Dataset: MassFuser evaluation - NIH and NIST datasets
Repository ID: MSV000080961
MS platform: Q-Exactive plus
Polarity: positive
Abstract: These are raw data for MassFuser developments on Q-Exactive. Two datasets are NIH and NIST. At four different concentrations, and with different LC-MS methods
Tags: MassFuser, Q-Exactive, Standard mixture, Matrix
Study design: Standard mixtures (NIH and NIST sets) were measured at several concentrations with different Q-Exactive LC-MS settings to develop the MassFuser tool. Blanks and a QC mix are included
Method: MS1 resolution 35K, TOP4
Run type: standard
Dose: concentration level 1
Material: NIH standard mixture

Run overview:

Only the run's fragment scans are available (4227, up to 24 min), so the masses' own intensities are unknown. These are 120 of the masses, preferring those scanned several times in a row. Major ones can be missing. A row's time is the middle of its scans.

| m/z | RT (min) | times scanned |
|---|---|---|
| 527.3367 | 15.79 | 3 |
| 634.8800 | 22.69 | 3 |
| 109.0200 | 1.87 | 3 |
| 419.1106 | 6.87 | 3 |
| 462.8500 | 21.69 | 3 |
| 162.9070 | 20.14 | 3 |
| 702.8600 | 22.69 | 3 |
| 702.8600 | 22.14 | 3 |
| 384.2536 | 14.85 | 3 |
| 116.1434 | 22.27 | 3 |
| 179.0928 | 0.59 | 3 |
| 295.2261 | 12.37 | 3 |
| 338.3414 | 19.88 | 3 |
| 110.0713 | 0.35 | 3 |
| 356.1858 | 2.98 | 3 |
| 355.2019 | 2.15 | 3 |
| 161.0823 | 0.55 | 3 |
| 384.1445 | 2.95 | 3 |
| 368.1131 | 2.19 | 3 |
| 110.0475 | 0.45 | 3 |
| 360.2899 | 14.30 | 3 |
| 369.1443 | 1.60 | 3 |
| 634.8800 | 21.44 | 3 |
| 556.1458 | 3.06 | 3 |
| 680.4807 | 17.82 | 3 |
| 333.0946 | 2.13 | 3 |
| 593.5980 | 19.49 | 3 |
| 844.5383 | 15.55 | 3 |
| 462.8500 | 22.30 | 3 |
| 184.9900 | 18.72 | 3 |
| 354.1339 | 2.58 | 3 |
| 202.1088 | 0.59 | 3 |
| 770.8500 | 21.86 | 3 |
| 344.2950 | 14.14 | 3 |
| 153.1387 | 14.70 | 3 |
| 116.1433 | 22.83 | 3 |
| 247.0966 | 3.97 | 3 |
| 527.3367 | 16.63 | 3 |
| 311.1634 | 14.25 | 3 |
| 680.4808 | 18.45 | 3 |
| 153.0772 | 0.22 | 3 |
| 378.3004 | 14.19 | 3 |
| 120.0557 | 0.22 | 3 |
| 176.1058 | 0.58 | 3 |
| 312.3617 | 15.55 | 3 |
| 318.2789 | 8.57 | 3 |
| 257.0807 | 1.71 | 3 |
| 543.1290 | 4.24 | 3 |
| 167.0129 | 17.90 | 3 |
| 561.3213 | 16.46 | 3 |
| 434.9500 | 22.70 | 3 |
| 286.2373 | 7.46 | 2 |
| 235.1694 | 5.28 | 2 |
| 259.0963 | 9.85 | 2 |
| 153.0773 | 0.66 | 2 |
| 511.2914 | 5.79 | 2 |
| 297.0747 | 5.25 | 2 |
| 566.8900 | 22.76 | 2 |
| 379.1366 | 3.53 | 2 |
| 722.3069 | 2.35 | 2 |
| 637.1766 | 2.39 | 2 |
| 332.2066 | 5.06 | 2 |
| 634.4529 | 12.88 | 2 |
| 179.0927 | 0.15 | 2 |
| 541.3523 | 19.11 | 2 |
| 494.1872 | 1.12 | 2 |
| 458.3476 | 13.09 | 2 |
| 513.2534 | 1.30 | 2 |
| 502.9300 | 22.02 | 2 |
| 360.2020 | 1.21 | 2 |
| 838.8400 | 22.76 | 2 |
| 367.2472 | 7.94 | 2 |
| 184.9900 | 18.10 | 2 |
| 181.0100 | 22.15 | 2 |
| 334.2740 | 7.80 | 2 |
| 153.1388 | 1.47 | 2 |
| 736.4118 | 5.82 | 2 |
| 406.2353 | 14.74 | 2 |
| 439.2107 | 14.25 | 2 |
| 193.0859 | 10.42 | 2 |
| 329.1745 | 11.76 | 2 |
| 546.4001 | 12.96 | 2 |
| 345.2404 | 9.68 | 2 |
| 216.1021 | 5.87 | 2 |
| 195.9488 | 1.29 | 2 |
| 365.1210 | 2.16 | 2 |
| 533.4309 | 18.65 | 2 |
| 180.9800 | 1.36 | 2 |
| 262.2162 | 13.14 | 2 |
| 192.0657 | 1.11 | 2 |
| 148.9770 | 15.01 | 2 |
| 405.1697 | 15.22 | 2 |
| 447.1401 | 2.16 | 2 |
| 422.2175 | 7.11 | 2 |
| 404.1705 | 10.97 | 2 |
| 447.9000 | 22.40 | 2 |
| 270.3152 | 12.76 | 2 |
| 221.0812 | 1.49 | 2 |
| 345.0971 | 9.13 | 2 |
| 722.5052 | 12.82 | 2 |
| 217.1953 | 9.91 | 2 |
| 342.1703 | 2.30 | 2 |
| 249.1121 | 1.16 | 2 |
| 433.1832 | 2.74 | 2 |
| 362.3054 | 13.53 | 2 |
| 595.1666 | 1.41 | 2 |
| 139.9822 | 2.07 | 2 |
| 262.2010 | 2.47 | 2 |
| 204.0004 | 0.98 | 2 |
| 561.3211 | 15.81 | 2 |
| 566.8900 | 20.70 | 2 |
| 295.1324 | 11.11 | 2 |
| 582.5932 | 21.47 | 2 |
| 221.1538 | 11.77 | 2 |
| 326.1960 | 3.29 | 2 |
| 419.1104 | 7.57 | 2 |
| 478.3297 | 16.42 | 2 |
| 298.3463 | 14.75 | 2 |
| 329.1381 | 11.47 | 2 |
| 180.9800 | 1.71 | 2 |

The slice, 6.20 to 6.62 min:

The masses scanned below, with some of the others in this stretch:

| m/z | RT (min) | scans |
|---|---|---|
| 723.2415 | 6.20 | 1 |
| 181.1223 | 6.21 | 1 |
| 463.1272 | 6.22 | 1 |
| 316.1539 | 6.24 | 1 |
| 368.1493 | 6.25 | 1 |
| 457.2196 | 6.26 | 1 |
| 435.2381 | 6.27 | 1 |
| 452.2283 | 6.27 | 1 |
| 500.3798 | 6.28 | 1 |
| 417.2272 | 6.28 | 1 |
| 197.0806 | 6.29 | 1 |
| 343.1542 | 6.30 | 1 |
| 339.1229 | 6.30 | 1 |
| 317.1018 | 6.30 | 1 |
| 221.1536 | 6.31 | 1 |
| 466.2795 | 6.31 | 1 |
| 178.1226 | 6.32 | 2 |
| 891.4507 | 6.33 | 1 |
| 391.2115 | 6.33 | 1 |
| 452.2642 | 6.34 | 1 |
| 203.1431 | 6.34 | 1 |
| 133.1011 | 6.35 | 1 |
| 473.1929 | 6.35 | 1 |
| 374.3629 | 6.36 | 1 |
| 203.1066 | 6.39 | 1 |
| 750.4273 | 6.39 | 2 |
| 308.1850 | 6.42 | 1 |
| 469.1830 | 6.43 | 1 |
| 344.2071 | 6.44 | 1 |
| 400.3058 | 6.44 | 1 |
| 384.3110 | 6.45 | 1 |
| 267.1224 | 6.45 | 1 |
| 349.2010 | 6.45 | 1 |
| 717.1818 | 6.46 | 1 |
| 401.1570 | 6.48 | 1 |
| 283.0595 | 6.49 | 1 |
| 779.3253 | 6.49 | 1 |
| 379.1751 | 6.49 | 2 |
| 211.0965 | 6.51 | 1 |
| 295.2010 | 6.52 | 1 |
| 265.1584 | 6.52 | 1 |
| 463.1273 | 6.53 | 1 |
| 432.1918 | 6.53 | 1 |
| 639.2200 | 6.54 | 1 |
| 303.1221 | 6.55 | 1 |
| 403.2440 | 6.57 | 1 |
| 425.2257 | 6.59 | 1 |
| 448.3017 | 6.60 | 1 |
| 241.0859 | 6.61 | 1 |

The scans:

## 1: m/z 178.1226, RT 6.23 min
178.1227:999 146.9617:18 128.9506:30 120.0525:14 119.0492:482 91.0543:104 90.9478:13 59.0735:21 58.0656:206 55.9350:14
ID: The ion is C11H16NO+.
Ranked candidates for C11H16NO [M]+:
  (3-formylphenyl)methyl-trimethylazanium, C[N+](C)(C)Cc1cccc(C=O)c1: 34%
  (2-formylphenyl)methyl-trimethylazanium, C[N+](C)(C)Cc1ccccc1C=O: 27%
  trimethyl(phenacyl)azanium, C[N+](C)(C)CC(=O)c1ccccc1: 16%
  (4-formylphenyl)methyl-trimethylazanium, C[N+](C)(C)Cc1ccc(C=O)cc1: 4%
  other: 19%
Peak assignments:
  m/z 178.1227 precursor
  m/z 119.0492 C8H7O+ (C3H9N lost)
  m/z 91.0543 C7H7+ (C4H9NO lost)
  m/z 58.0656 C3H8N+ (C8H8O lost)

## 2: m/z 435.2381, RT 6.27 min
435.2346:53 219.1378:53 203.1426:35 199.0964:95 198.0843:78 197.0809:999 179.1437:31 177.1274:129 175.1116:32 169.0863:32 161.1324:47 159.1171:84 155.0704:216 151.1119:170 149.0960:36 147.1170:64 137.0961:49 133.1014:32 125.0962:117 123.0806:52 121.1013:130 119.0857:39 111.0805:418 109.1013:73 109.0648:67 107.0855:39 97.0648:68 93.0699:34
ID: Likely Penicyrone B, COc1c(C)c(C(C)(O)C=C(C)C(O)C(C)=CC2(C)OC(C)C3(C)OC23)oc(=O)c1C or a close isomer (C24H34O7, [M+H]+).
Ranked candidates for C24H34O7 [M+H]+:
  Penicyrone B, COc1c(C)c(C(C)(O)C=C(C)C(O)C(C)=CC2(C)OC(C)C3(C)OC23)oc(=O)c1C: 7%
  Verrucosidinol, COc1c(C)c(C(C)(O)C(O)C(C)=CC(C)=CC2(C)OC(C)C3(C)OC23)oc(=O)c1C: 6%
  other: 87%
Peak assignments:
  m/z 435.2346 precursor
  m/z 219.1378 C14H19O2+
  m/z 199.0964 C10H15O4+
  m/z 197.0809 C10H13O4+
  m/z 177.1274 C12H17O+
  m/z 161.1324 C12H17+
  m/z 159.1171 C12H15+
  m/z 155.0704 C8H11O3+
  m/z 151.1119 C10H15O+
  m/z 147.1170 C11H15+
  m/z 137.0961 C9H13O+
  m/z 125.0962 C8H13O+
  m/z 123.0806 C8H11O+
  m/z 121.1013 C9H13+
  m/z 111.0805 C7H11O+
  m/z 109.1013 C8H13+
  m/z 109.0648 C7H9O+
  m/z 97.0648 C6H9O+

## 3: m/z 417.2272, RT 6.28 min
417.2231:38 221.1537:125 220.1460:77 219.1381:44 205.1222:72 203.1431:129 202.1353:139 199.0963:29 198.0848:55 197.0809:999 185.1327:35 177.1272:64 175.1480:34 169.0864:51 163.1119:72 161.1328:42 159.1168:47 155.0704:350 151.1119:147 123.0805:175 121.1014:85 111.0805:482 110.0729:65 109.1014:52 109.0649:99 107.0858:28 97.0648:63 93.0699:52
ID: The ion is C24H33O6+.
Peak assignments:
  m/z 417.2231 precursor
  m/z 221.1537 C14H21O2+ (C10H12O4 lost)
  m/z 219.1381 C14H19O2+ (C10H14O4 lost)
  m/z 205.1222 C13H17O2+
  m/z 203.1431 C14H19O+
  m/z 202.1353 C14H18O+•
  m/z 197.0809 C10H13O4+
  m/z 177.1272 C12H17O+
  m/z 169.0864 C9H13O3+
  m/z 163.1119 C11H15O+
  m/z 161.1328 C12H17+
  m/z 159.1168 C12H15+
  m/z 155.0704 C8H11O3+
  m/z 151.1119 C10H15O+
  m/z 123.0805 C8H11O+
  m/z 121.1014 C9H13+
  m/z 111.0805 C7H11O+
  m/z 109.1014 C8H13+
  m/z 109.0649 C7H9O+
  m/z 97.0648 C6H9O+
  m/z 93.0699 C7H9+

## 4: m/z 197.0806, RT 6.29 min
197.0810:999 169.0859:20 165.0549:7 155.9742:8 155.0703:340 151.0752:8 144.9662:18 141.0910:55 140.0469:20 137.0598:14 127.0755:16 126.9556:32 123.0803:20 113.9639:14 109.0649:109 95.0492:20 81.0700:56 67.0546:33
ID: The ion is C10H13O4+. May be an in-source fragment.
Peak assignments:
  m/z 197.0810 precursor
  m/z 169.0859 C9H13O3+ (CO lost)
  m/z 155.0703 C8H11O3+ (C2H2O lost)
  m/z 141.0910 C8H13O2+ (C2O2 lost)
  m/z 137.0598 C8H9O2+ (C2H4O2 lost)
  m/z 127.0755 C7H11O2+ (C3H2O2 lost)
  m/z 123.0803 C8H11O+ (C2H2O3 lost)
  m/z 109.0649 C7H9O+ (C3H4O3 lost)
  m/z 95.0492 C6H7O+ (C4H6O3 lost)
  m/z 81.0700 C6H9+ (C4H4O4 lost)
  m/z 67.0546 C5H7+ (C5H6O4 lost)

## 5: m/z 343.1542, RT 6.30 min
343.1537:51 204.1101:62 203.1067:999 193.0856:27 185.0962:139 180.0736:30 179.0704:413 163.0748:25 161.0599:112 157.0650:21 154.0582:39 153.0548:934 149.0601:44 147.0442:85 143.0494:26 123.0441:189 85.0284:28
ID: The ion is C20H23O5+.
Peak assignments:
  m/z 343.1537 precursor
  m/z 203.1067 C13H15O2+ (C7H8O3 lost)
  m/z 185.0962 C13H13O+ (C7H10O4 lost)
  m/z 179.0704 C10H11O3+ (C10H12O2 lost)
  m/z 161.0599 C10H9O2+ (C10H14O3 lost)
  m/z 153.0548 C8H9O3+ (C12H14O2 lost)
  m/z 149.0601 C9H9O2+ (C11H14O3 lost)
  m/z 147.0442 C9H7O2+ (C11H16O3 lost)
  m/z 123.0441 C7H7O2+

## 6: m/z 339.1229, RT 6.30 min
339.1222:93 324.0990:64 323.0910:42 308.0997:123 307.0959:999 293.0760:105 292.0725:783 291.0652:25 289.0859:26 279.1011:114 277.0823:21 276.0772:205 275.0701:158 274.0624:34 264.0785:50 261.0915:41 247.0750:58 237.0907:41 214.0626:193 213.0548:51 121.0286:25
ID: [M+H]+ of C20H18O5. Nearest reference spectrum Terphenyllin, COc1cc(-c2ccc(O)cc2)c(OC)c(O)c1-c1ccc(O)cc1; the fit is partial, so an isomer is as likely.
Peak assignments:
  m/z 339.1222 precursor
  m/z 307.0959 C19H15O4+ (CH4O lost)
  m/z 292.0725 C18H12O4+•
  m/z 291.0652 C18H11O4+
  m/z 289.0859 C19H13O3+
  m/z 279.1011 C18H15O3+ (C2H4O2 lost)
  m/z 276.0772 C18H12O3+•
  m/z 275.0701 C18H11O3+
  m/z 261.0915 C18H13O2+ (C2H6O3 lost)
  m/z 247.0750 C17H11O2+ (C3H8O3 lost)
  m/z 214.0626 C13H10O3+•
  m/z 213.0548 C13H9O3+ (C7H10O2 lost)
  m/z 121.0286 C7H5O2+

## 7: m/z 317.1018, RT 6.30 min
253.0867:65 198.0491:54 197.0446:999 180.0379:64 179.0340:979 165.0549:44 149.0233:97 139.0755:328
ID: Ion C17H17O6+, likely [M+H]+ of C17H16O6; structure open.
Peak assignments:
  m/z 253.0867 C16H13O3+ (CH2O2 + H2O lost)
  m/z 197.0446 C9H9O5+ (C8H8O lost)
  m/z 179.0340 C9H7O4+ (C8H10O2 lost)
  m/z 165.0549 C9H9O3+ (C8H8O3 lost)
  m/z 149.0233 C8H5O3+ (C9H12O3 lost)
  m/z 139.0755 C8H11O2+ (C9H6O4 lost)

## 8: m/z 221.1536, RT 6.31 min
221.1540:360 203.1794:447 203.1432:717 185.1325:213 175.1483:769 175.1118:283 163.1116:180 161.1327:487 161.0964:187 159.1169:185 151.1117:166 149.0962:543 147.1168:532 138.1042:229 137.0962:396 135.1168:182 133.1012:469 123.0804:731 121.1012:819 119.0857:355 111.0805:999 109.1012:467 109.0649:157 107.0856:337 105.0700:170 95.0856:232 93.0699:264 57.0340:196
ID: The ion is C14H21O2+.
Peak assignments:
  m/z 221.1540 precursor
  m/z 203.1432 C14H19O+ (H2O lost)
  m/z 185.1325 C14H17+ (2 H2O lost)
  m/z 175.1483 C13H19+ (CH2O2 lost)
  m/z 175.1118 C12H15O+ (C2H6O lost)
  m/z 163.1116 C11H15O+ (C3H6O lost)
  m/z 161.1327 C12H17+ (C2H4O2 lost)
  m/z 161.0964 C11H13O+ (C3H8O lost)
  m/z 159.1169 C12H15+ (C2H6O2 lost)
  m/z 151.1117 C10H15O+ (C4H6O lost)
  m/z 149.0962 C10H13O+ (C4H8O lost)
  m/z 147.1168 C11H15+ (C3H6O2 lost)
  m/z 137.0962 C9H13O+ (C5H8O lost)
  m/z 135.1168 C10H15+ (C4H6O2 lost)
  m/z 133.1012 C10H13+ (C4H8O2 lost)
  m/z 123.0804 C8H11O+ (C6H10O lost)
  m/z 121.1012 C9H13+ (C5H8O2 lost)
  m/z 119.0857 C9H11+ (C5H10O2 lost)
  m/z 111.0805 C7H11O+ (C7H10O lost)
  m/z 109.1012 C8H13+ (C6H8O2 lost)
  m/z 109.0649 C7H9O+ (C7H12O lost)
  m/z 107.0856 C8H11+ (C6H10O2 lost)
  m/z 105.0700 C8H9+ (C6H12O2 lost)
  m/z 95.0856 C7H11+ (C7H10O2 lost)
  m/z 93.0699 C7H9+ (C7H12O2 lost)
  m/z 57.0340 C3H5O+ (C11H16O lost)

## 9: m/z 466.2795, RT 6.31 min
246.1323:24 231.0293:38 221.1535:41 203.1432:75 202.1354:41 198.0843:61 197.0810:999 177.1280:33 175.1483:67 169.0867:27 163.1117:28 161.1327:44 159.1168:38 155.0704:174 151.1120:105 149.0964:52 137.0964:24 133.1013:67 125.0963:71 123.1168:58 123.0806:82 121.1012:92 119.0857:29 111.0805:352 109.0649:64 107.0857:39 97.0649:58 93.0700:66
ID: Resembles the [M+NH4]+ spectrum of Verrucosidinol (COc1c(C)c(C(C)(O)C(O)C(C)=CC(C)=CC2(C)OC(C)C3(C)OC23)oc(=O)c1C, m/z 452.2643); the precursor differs by +CH2. That gives C25H36O7 ([M+NH4]+). Likely change: one more CH2 (methylated form or homolog). The formula is firmer than the structure.
Peak assignments:
  m/z 221.1535 C14H21O2+
  m/z 203.1432 C14H19O+
  m/z 197.0810 C10H13O4+
  m/z 177.1280 C12H17O+
  m/z 175.1483 C13H19+
  m/z 169.0867 C9H13O3+
  m/z 163.1117 C11H15O+
  m/z 161.1327 C12H17+
  m/z 159.1168 C12H15+
  m/z 155.0704 C8H11O3+
  m/z 151.1120 C10H15O+
  m/z 149.0964 C10H13O+
  m/z 137.0964 C9H13O+
  m/z 133.1013 C10H13+
  m/z 125.0963 C8H13O+
  m/z 123.1168 C9H15+
  m/z 123.0806 C8H11O+
  m/z 121.1012 C9H13+
  m/z 119.0857 C9H11+
  m/z 111.0805 C7H11O+
  m/z 109.0649 C7H9O+
  m/z 107.0857 C8H11+
  m/z 97.0649 C6H9O+
  m/z 93.0700 C7H9+

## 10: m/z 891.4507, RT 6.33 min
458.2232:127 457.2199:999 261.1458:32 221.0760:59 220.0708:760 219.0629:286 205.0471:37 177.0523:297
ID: Appears at about the same time as scan 2, and together they fit one molecule, C24H34O7, as [M+H]+ there and [2M+Na]+ here. That would make the ion C48H68NaO14+.
Peak assignments:
  m/z 457.2199 C24H34NaO7+
  m/z 220.0708 C10H13NaO4+•
  m/z 219.0629 C10H12NaO4+
  m/z 177.0523 C8H10NaO3+

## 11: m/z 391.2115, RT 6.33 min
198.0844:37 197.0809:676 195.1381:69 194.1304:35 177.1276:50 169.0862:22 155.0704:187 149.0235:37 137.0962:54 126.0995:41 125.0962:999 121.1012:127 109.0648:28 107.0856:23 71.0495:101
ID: The ion is C22H31O6+.
Ranked candidates for C22H30O6 [M+H]+:
  COc1c(C)c(C(C)(O)C(O)C(C)=CC(C)=CC(C)=CC(C)=O)oc(=O)c1C (in silico): 14%
  other: 86%
Peak assignments:
  m/z 197.0809 C10H13O4+ (C12H18O2 lost)
  m/z 195.1381 C12H19O2+ (C10H12O4 lost)
  m/z 177.1276 C12H17O+
  m/z 155.0704 C8H11O3+
  m/z 137.0962 C9H13O+
  m/z 125.0962 C8H13O+
  m/z 121.1012 C9H13+
  m/z 71.0495 C4H7O+

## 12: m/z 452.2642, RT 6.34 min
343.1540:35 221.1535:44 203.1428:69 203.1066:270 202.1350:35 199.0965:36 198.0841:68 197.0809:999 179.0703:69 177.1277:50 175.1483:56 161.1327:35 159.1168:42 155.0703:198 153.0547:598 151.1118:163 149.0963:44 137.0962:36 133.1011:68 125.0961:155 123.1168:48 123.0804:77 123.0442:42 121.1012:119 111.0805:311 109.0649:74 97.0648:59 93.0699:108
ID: Elutes with scan 2, and together they fit one molecule, C24H34O7, as [M+H]+ there and [M+NH4]+ here. Going by this scan only: C24H34O7, [M+NH4]+: Verrucosidinol or an isomer (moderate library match). COc1c(C)c(C(C)(O)C(O)C(C)=CC(C)=CC2(C)OC(C)C3(C)OC23)oc(=O)c1C.
Peak assignments:
  m/z 221.1535 C14H21O2+
  m/z 203.1428 C14H19O+
  m/z 199.0965 C10H15O4+
  m/z 197.0809 C10H13O4+
  m/z 177.1277 C12H17O+
  m/z 175.1483 C13H19+
  m/z 161.1327 C12H17+
  m/z 159.1168 C12H15+
  m/z 155.0703 C8H11O3+
  m/z 151.1118 C10H15O+
  m/z 149.0963 C10H13O+
  m/z 137.0962 C9H13O+
  m/z 133.1011 C10H13+
  m/z 125.0961 C8H13O+
  m/z 123.1168 C9H15+
  m/z 123.0804 C8H11O+
  m/z 121.1012 C9H13+
  m/z 111.0805 C7H11O+
  m/z 109.0649 C7H9O+
  m/z 97.0648 C6H9O+
  m/z 93.0699 C7H9+

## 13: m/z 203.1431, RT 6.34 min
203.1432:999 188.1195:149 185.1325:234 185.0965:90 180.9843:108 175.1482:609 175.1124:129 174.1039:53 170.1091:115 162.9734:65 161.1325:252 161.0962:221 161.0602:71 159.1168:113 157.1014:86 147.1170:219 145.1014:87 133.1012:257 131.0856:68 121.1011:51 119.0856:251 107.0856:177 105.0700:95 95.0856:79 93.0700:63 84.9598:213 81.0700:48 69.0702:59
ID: The ion is C14H19O+.
Peak assignments:
  m/z 203.1432 precursor
  m/z 188.1195 C13H16O+•
  m/z 185.1325 C14H17+ (H2O lost)
  m/z 175.1482 C13H19+ (CO lost)
  m/z 175.1124 C12H15O+ (C2H4 lost)
  m/z 170.1091 C13H14+•
  m/z 161.1325 C12H17+ (C2H2O lost)
  m/z 161.0962 C11H13O+ (C3H6 lost)
  m/z 159.1168 C12H15+ (C2H4O lost)
  m/z 157.1014 C12H13+ (C2H6O lost)
  m/z 147.1170 C11H15+ (C3H4O lost)
  m/z 145.1014 C11H13+ (C3H6O lost)
  m/z 133.1012 C10H13+ (C4H6O lost)
  m/z 131.0856 C10H11+ (C4H8O lost)
  m/z 121.1011 C9H13+ (C5H6O lost)
  m/z 119.0856 C9H11+ (C5H8O lost)
  m/z 107.0856 C8H11+ (C6H8O lost)
  m/z 105.0700 C8H9+ (C6H10O lost)
  m/z 95.0856 C7H11+ (C7H8O lost)
  m/z 93.0700 C7H9+ (C7H10O lost)
  m/z 81.0700 C6H9+ (C8H10O lost)
  m/z 69.0702 C5H9+ (C9H10O lost)

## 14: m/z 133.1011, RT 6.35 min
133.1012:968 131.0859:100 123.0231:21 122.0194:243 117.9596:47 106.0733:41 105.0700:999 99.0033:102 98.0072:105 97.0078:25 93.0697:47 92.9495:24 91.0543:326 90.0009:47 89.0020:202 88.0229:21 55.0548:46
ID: The ion is C10H13+.
Peak assignments:
  m/z 133.1012 precursor
  m/z 105.0700 C8H9+ (C2H4 lost)
  m/z 93.0697 C7H9+ (C3H4 lost)
  m/z 91.0543 C7H7+ (C3H6 lost)
  m/z 55.0548 C4H7+ (C6H6 lost)

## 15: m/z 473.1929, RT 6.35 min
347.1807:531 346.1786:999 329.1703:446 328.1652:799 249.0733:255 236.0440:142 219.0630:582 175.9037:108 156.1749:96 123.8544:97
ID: Comes out with scan 2, and together they fit one molecule, C24H34O7, as [M+H]+ there and [M+K]+ here. Without that clue: Fragments with one fitting formula: 156.1749 C10H22N+. Formula candidates: C19H34N2NaO8S+, score 0.34.

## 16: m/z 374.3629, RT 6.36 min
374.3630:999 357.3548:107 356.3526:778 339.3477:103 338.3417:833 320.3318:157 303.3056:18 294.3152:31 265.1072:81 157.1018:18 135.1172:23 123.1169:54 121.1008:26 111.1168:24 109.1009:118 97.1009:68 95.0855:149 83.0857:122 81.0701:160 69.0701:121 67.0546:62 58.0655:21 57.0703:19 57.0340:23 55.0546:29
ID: The ion is C22H48NO3+.
Peak assignments:
  m/z 374.3630 precursor
  m/z 356.3526 C22H46NO2+ (H2O lost)
  m/z 338.3417 C22H44NO+ (2 H2O lost)
  m/z 320.3318 C22H42N+ (3 H2O lost)
  m/z 123.1169 C9H15+
  m/z 109.1009 C8H13+
  m/z 97.1009 C7H13+
  m/z 95.0855 C7H11+
  m/z 83.0857 C6H11+
  m/z 81.0701 C6H9+
  m/z 69.0701 C5H9+
  m/z 67.0546 C5H7+

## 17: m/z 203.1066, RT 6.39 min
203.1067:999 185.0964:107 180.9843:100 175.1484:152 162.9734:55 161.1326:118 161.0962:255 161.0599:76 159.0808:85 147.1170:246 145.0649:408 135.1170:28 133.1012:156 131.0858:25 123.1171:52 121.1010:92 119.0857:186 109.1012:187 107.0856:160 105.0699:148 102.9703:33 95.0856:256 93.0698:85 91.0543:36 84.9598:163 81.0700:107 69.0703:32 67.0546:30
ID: The ion is C13H15O2+.
Peak assignments:
  m/z 203.1067 precursor
  m/z 185.0964 C13H13O+ (H2O lost)
  m/z 161.0962 C11H13O+ (C2H2O lost)
  m/z 161.0599 C10H9O2+ (C3H6 lost)
  m/z 159.0808 C11H11O+ (C2H4O lost)
  m/z 147.1170 C11H15+ (C2O2 lost)
  m/z 145.0649 C10H9O+ (C3H6O lost)
  m/z 133.1012 C10H13+ (C3H2O2 lost)
  m/z 131.0858 C10H11+ (C3H4O2 lost)
  m/z 121.1010 C9H13+ (C4H2O2 lost)
  m/z 119.0857 C9H11+ (C4H4O2 lost)
  m/z 107.0856 C8H11+ (C5H4O2 lost)
  m/z 105.0699 C8H9+ (C5H6O2 lost)
  m/z 95.0856 C7H11+ (C6H4O2 lost)
  m/z 93.0698 C7H9+ (C6H6O2 lost)
  m/z 91.0543 C7H7+ (C6H8O2 lost)
  m/z 81.0700 C6H9+ (C7H6O2 lost)
  m/z 69.0703 C5H9+ (C8H6O2 lost)
  m/z 67.0546 C5H7+ (C8H8O2 lost)

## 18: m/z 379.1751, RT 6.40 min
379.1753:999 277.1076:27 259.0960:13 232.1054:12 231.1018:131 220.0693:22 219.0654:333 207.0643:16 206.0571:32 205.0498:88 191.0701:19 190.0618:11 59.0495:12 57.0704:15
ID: C20H26O7, [M+H]+: [2,3-dihydroxy-1-(7-methoxy-2-oxochromen-6-yl)-3-methylbutyl] 3-methylbutanoate [IIN-based: Match] or an isomer (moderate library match). c1c(C(OC(=O)CC(C)C)C(O)C(C)(C)O)c(OC)cc2oc(=O)ccc12.
Peak assignments:
  m/z 379.1753 precursor
  m/z 277.1076 C15H17O5+ (C5H10O2 lost)
  m/z 259.0960 C15H15O4+ (C5H12O3 lost)
  m/z 231.1018 C14H15O3+ (C6H12O4 lost)
  m/z 219.0654 C12H11O4+ (C8H16O3 lost)
  m/z 207.0643 C11H11O4+ (C9H16O3 lost)
  m/z 205.0498 C11H9O4+ (C9H18O3 lost)
  m/z 191.0701 C11H11O3+ (C9H16O4 lost)
  m/z 59.0495 C3H7O+
  m/z 57.0704 C4H9+

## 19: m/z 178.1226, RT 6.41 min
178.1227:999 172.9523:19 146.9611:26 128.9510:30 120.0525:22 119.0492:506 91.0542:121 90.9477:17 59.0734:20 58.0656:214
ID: The ion is C11H16NO+.
Ranked candidates for C11H16NO [M]+:
  (3-formylphenyl)methyl-trimethylazanium, C[N+](C)(C)Cc1cccc(C=O)c1: 34%
  (2-formylphenyl)methyl-trimethylazanium, C[N+](C)(C)Cc1ccccc1C=O: 27%
  trimethyl(phenacyl)azanium, C[N+](C)(C)CC(=O)c1ccccc1: 16%
  (4-formylphenyl)methyl-trimethylazanium, C[N+](C)(C)Cc1ccc(C=O)cc1: 4%
  other: 19%
Peak assignments:
  m/z 178.1227 precursor
  m/z 119.0492 C8H7O+ (C3H9N lost)
  m/z 91.0542 C7H7+ (C4H9NO lost)
  m/z 58.0656 C3H8N+ (C8H8O lost)

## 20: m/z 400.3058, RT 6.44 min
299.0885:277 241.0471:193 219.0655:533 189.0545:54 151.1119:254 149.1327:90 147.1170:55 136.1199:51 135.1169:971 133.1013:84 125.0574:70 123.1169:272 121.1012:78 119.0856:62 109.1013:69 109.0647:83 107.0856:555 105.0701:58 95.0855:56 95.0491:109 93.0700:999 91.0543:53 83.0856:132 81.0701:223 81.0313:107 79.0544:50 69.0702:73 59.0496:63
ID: Ion C22H42NO5+, likely [M+NH4]+ of C22H38O5; structure open.
Peak assignments:
  m/z 151.1119 C10H15O+
  m/z 149.1327 C11H17+
  m/z 147.1170 C11H15+
  m/z 135.1169 C10H15+
  m/z 133.1013 C10H13+
  m/z 123.1169 C9H15+
  m/z 121.1012 C9H13+
  m/z 119.0856 C9H11+
  m/z 109.1013 C8H13+
  m/z 109.0647 C7H9O+
  m/z 107.0856 C8H11+
  m/z 105.0701 C8H9+
  m/z 95.0855 C7H11+
  m/z 95.0491 C6H7O+
  m/z 93.0700 C7H9+
  m/z 91.0543 C7H7+
  m/z 83.0856 C6H11+
  m/z 81.0701 C6H9+
  m/z 79.0544 C6H7+
  m/z 69.0702 C5H9+
  m/z 59.0496 C3H7O+

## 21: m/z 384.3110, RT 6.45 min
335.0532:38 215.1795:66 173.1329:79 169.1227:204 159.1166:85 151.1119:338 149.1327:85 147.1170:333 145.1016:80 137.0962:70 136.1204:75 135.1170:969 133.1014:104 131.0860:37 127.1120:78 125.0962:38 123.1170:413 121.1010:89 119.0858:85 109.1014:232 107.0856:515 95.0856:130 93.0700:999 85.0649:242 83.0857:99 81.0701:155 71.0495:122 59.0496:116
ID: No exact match. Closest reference: FA 18:1;O ([M+CH3CN+H]+ 340.2846), shifted by +44.0262 (+C2H4O). Ion C22H42NO4+, neutral C20H38O4. The scaffold is a hypothesis.
Peak assignments:
  m/z 173.1329 C13H17+
  m/z 159.1166 C12H15+
  m/z 151.1119 C10H15O+
  m/z 149.1327 C11H17+
  m/z 147.1170 C11H15+
  m/z 145.1016 C11H13+
  m/z 137.0962 C9H13O+
  m/z 135.1170 C10H15+
  m/z 133.1014 C10H13+
  m/z 127.1120 C8H15O+
  m/z 125.0962 C8H13O+
  m/z 123.1170 C9H15+
  m/z 121.1010 C9H13+
  m/z 119.0858 C9H11+
  m/z 109.1014 C8H13+
  m/z 107.0856 C8H11+
  m/z 95.0856 C7H11+
  m/z 93.0700 C7H9+
  m/z 85.0649 C5H9O+
  m/z 83.0857 C6H11+
  m/z 81.0701 C6H9+
  m/z 71.0495 C4H7O+

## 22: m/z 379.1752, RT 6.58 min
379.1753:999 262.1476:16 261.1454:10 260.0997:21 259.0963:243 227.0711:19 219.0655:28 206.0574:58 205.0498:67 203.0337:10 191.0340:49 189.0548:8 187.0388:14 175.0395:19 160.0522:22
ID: [M+H]+ of C20H26O7. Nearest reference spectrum [2,3-dihydroxy-1-(7-methoxy-2-oxochromen-6-yl)-3-methylbutyl] 3-methylbutanoate [IIN-based: Match], COc1cc2oc(=O)ccc2cc1C(OC(=O)CC(C)C)C(O)C(C)(C)O; the fit is partial, so an isomer is as likely.
Peak assignments:
  m/z 379.1753 precursor
  m/z 259.0963 C15H15O4+ (C5H12O3 lost)
  m/z 219.0655 C12H11O4+ (C8H16O3 lost)
  m/z 206.0574 C11H10O4+•
  m/z 205.0498 C11H9O4+ (C9H18O3 lost)
  m/z 203.0337 C11H7O4+ (C9H20O3 lost)
  m/z 191.0340 C10H7O4+ (C10H20O3 lost)
  m/z 189.0548 C11H9O3+ (C9H18O4 lost)
  m/z 187.0388 C11H7O3+ (C9H20O4 lost)
  m/z 175.0395 C10H7O3+

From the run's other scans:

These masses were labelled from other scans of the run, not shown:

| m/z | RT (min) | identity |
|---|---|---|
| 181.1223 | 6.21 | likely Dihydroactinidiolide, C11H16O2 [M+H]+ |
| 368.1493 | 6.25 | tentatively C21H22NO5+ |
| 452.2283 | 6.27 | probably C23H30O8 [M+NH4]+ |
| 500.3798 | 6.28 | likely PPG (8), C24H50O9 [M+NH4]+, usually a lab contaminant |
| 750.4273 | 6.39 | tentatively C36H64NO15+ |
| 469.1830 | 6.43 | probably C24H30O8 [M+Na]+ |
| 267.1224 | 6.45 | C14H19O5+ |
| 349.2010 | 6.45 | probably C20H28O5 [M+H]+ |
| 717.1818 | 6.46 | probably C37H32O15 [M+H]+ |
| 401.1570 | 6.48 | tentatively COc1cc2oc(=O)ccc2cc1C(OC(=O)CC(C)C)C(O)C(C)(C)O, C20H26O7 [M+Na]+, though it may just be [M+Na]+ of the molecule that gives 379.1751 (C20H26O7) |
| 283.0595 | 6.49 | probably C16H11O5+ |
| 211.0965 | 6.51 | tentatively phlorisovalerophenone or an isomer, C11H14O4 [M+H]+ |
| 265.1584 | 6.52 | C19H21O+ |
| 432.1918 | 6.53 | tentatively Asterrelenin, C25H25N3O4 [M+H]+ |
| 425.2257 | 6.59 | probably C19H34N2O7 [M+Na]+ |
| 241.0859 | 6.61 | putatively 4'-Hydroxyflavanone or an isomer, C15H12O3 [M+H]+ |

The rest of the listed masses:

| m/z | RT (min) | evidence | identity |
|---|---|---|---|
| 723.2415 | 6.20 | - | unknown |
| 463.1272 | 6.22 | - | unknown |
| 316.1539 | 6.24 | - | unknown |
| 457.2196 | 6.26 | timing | probably [M+Na]+ of the molecule that gives 435.2381 (likely Penicyrone B or an isomer) |
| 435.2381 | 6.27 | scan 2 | likely Penicyrone B or an isomer, C24H34O7 [M+H]+ |
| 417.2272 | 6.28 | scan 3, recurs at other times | C24H33O6+ (perhaps background, or a peak's tail) |
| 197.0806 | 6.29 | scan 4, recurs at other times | C10H13O4+ (perhaps background, or a peak's tail) |
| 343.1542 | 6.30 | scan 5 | C20H23O5+ |
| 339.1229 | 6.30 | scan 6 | tentatively Terphenyllin or an isomer, C20H18O5 [M+H]+ |
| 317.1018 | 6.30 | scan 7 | probably C17H16O6 [M+H]+ |
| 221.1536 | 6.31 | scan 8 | C14H21O2+ |
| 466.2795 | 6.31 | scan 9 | probably C25H36O7 [M+NH4]+ |
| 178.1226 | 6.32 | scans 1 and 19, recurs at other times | C11H16NO+ (perhaps background, or a peak's tail) |
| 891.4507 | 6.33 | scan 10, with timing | probably [2M+Na]+ of the molecule that gives 435.2381 (likely Penicyrone B or an isomer) |
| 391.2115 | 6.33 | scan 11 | C22H31O6+ |
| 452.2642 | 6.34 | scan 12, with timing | tentatively Verrucosidinol or an isomer, C24H34O7 [M+NH4]+, though it may just be [M+NH4]+ of the molecule that gives 435.2381 (likely Penicyrone B or an isomer) |
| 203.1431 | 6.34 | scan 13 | C14H19O+ |
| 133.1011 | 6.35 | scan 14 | C10H13+ |
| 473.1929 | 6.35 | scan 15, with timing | probably [M+K]+ of the molecule that gives 435.2381 (likely Penicyrone B or an isomer) |
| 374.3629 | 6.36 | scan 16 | C22H48NO3+ |
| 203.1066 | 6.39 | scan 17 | C13H15O2+ |
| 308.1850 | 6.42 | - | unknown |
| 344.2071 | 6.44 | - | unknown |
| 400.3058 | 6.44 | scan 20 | probably C22H38O5 [M+NH4]+ |
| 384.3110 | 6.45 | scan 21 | probably C20H38O4 [M+CH3CN+H]+ |
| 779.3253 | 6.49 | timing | probably [2M+Na]+ of the molecule that gives 379.1751 (C20H26O7) |
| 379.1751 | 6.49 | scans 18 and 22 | tentatively [2,3-dihydroxy-1-(7-methoxy-2-oxochromen-6-yl)-3-methylbutyl] 3-methylbutanoate [IIN-based: Match] or an isomer, C20H26O7 [M+H]+ |
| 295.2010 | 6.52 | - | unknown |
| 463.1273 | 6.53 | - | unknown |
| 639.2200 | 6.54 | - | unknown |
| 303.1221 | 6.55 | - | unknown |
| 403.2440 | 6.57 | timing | probably [M+H]+ of the molecule that gives 425.2257 (C19H34N2O7) |
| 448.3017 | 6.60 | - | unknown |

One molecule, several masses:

- At 6.27 min, 4 masses probably come from one molecule, likely Penicyrone B or an isomer (C24H34O7): 435.2381 [M+H]+, 457.2196 [M+Na]+, 473.1929 [M+K]+ and 891.4507 [2M+Na]+.
- At 6.49 min, 2 masses probably come from one molecule, tentatively [2,3-dihydroxy-1-(7-methoxy-2-oxochromen-6-yl)-3-methylbutyl] 3-methylbutanoate [IIN-based: Match] or an isomer (C20H26O7): 379.1751 [M+H]+ and 779.3253 [2M+Na]+.
- At 6.59 min, 2 masses probably come from one molecule, C19H34N2O7: 425.2257 [M+Na]+ and 403.2440 [M+H]+.